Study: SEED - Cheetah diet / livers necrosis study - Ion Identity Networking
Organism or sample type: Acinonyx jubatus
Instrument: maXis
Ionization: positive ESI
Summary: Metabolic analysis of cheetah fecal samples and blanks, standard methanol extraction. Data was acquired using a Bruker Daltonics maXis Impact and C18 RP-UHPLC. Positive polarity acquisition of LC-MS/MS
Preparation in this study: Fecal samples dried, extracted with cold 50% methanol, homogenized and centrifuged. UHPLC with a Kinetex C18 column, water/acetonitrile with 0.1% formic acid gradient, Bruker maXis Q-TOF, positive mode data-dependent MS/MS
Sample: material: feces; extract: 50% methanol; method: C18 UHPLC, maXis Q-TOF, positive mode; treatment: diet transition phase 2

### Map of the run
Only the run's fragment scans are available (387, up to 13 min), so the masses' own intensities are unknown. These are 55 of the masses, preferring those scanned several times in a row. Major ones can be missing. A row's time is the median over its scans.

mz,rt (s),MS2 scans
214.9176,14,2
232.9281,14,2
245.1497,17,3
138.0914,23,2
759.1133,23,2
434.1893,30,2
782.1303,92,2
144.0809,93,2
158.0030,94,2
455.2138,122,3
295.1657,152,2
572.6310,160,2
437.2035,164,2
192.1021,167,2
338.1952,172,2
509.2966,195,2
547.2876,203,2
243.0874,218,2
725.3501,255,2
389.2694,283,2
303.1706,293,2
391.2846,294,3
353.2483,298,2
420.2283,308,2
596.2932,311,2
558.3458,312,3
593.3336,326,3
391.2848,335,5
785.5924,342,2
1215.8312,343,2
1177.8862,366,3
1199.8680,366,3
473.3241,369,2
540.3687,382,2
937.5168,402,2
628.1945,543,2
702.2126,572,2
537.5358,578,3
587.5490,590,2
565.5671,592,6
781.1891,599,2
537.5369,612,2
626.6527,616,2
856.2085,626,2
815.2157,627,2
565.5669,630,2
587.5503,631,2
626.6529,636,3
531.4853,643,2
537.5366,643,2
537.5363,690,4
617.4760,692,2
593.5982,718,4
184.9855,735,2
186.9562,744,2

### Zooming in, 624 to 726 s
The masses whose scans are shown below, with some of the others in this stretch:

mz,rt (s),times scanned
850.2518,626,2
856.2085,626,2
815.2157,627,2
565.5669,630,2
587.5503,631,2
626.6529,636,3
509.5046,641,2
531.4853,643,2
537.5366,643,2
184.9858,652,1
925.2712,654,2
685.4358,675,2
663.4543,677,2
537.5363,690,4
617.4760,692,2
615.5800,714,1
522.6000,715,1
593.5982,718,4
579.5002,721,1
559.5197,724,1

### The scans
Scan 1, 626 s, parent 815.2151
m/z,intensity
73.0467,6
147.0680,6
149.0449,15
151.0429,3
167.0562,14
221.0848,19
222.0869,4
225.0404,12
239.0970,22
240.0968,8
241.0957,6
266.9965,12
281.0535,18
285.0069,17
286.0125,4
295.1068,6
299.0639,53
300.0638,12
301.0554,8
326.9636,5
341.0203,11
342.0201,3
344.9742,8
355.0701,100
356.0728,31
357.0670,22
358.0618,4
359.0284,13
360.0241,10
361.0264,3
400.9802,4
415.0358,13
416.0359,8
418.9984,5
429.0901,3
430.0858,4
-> Low-mass fragments fit 167.0562 C6H7N4O2+, 149.0449 C5H9O5+. No confident formula. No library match.

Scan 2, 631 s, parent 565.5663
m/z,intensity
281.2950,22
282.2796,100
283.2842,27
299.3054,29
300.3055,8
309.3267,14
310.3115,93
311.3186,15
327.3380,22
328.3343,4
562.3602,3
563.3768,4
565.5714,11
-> Likely N-[2-(hexadecanoylamino)ethyl]octadecanamide, CCCCCCCCCCCCCCCCCC(=O)NCCNC(=O)CCCCCCCCCCCCCCC or a close isomer (C36H72N2O2, [M+H]+). Class: Fatty Acyls.
Peaks:
- 565.5714 precursor
- 327.3380 C20H43N2O+
- 310.3115 C20H40NO+
- 309.3267 C20H41N2+
- 299.3054 C18H39N2O+
- 282.2796 C18H36NO+
- 281.2950 C18H37N2+

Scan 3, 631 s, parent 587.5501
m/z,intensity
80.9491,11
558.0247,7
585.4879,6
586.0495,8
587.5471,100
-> Elutes with scan 2, and together they fit one molecule, C36H72N2O2, as [M+H]+ there and [M+Na]+ here. So this ion is probably C36H72N2NaO2+.

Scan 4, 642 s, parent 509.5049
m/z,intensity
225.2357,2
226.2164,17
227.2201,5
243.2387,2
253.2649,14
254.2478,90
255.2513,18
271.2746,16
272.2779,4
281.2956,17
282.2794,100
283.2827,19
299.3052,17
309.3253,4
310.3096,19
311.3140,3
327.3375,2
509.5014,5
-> [M+H]+ of C32H64N2O2; a weak lead is N-[2-(tetradecanoylamino)ethyl]hexadecanamide, CCCCCCCCCCCCCCCC(=O)NCCNC(=O)CCCCCCCCCCCCC or something close to it.
Peaks:
- 509.5014 precursor
- 310.3096 C20H40NO+
- 299.3052 C18H39N2O+
- 282.2794 C18H36NO+
- 281.2956 C18H37N2+
- 271.2746 C16H35N2O+
- 254.2478 C16H32NO+
- 253.2649 C16H33N2+
- 226.2164 C14H28NO+

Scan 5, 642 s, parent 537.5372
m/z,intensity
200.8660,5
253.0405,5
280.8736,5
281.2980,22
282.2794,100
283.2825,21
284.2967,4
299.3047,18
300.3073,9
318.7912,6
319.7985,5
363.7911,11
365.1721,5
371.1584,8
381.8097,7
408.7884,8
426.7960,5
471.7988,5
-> [M+H]+ of C34H68N2O2; a weak lead is N-[2-(hexadecanoylamino)ethyl]hexadecanamide, CCCCCCCCCCCCCCCC(=O)NCCNC(=O)CCCCCCCCCCCCCCC or something close to it. Class: Fatty Acyls. This scan alone may not settle the call.
Peaks:
- 282.2794 C18H36NO+

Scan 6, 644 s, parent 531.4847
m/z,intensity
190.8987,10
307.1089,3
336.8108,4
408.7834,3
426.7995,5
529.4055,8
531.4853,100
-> Comes out with scan 4, and together they fit one molecule, C32H64N2O2, as [M+H]+ there and [M+Na]+ here. So this ion is probably C32H64N2NaO2+.

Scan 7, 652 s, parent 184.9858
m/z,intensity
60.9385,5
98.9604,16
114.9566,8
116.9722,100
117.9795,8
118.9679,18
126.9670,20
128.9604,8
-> Reads as inorganic or metal-containing ion.

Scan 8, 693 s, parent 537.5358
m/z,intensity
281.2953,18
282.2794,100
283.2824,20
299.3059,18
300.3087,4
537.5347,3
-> [M+H]+ of C34H68N2O2; a weak lead is N-[2-(hexadecanoylamino)ethyl]hexadecanamide, CCCCCCCCCCCCCCCC(=O)NCCNC(=O)CCCCCCCCCCCCCCC or something close to it. Class: Fatty Acyls.
Peaks:
- 537.5347 precursor
- 299.3059 C18H39N2O+
- 282.2794 C18H36NO+
- 281.2953 C18H37N2+

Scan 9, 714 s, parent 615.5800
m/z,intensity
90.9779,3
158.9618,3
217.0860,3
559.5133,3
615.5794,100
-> Composition C38H76N2NaO2+; not identified further. Another ion of the same compound would help confirm this.

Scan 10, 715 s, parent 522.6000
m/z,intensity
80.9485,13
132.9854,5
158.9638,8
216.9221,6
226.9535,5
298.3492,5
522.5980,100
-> Reads as inorganic or metal-containing ion.

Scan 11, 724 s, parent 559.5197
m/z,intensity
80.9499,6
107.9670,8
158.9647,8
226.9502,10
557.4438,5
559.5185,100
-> Reads as inorganic or metal-containing ion.

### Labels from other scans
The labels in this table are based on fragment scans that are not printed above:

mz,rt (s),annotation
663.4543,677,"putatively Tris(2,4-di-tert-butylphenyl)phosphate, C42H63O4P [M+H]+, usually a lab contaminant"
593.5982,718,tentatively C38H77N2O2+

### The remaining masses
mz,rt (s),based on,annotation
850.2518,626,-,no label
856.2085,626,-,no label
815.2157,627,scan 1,no label
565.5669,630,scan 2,"likely N-[2-(hexadecanoylamino)ethyl]octadecanamide or an isomer, C36H72N2O2 [M+H]+, usually a lab contaminant"
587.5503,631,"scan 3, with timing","probably [M+Na]+ of the molecule that gives 565.5669 (likely N-[2-(hexadecanoylamino)ethyl]octadecanamide or an isomer), usually a lab contaminant"
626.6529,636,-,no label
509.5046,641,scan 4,"tentatively N-[2-(tetradecanoylamino)ethyl]hexadecanamide or an isomer, C32H64N2O2 [M+H]+, usually a lab contaminant"
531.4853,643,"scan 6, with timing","probably [M+Na]+ of the molecule that gives 509.5046 (C32H64N2O2), usually a lab contaminant"
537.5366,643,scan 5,"tentatively N-[2-(hexadecanoylamino)ethyl]hexadecanamide or an isomer, C34H68N2O2 [M+H]+, usually a lab contaminant"
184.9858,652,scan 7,probably an inorganic or metal-containing ion
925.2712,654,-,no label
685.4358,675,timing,"probably [M+Na]+ of the molecule that gives 663.4543 (putatively Tris(2,4-di-tert-butylphenyl)phosphate), usually a lab contaminant"
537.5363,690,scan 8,"tentatively N-[2-(hexadecanoylamino)ethyl]hexadecanamide or an isomer, C34H68N2O2 [M+H]+, usually a lab contaminant"
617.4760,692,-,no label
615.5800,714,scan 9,probably C38H76N2NaO2+
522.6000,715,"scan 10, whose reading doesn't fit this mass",no label
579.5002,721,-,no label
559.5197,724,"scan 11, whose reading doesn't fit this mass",no label

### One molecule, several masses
- At 630 s, 2 masses probably come from one molecule, likely N-[2-(hexadecanoylamino)ethyl]octadecanamide or an isomer (C36H72N2O2), usually a lab contaminant: 565.5669 [M+H]+ and 587.5503 [M+Na]+.
- At 641 s, 2 masses probably come from one molecule, tentatively N-[2-(tetradecanoylamino)ethyl]hexadecanamide or an isomer (C32H64N2O2), usually a lab contaminant: 509.5046 [M+H]+ and 531.4853 [M+Na]+.
- At 677 s, 2 masses probably come from one molecule, putatively Tris(2,4-di-tert-butylphenyl)phosphate (C42H63O4P), usually a lab contaminant: 663.4543 [M+H]+ and 685.4358 [M+Na]+.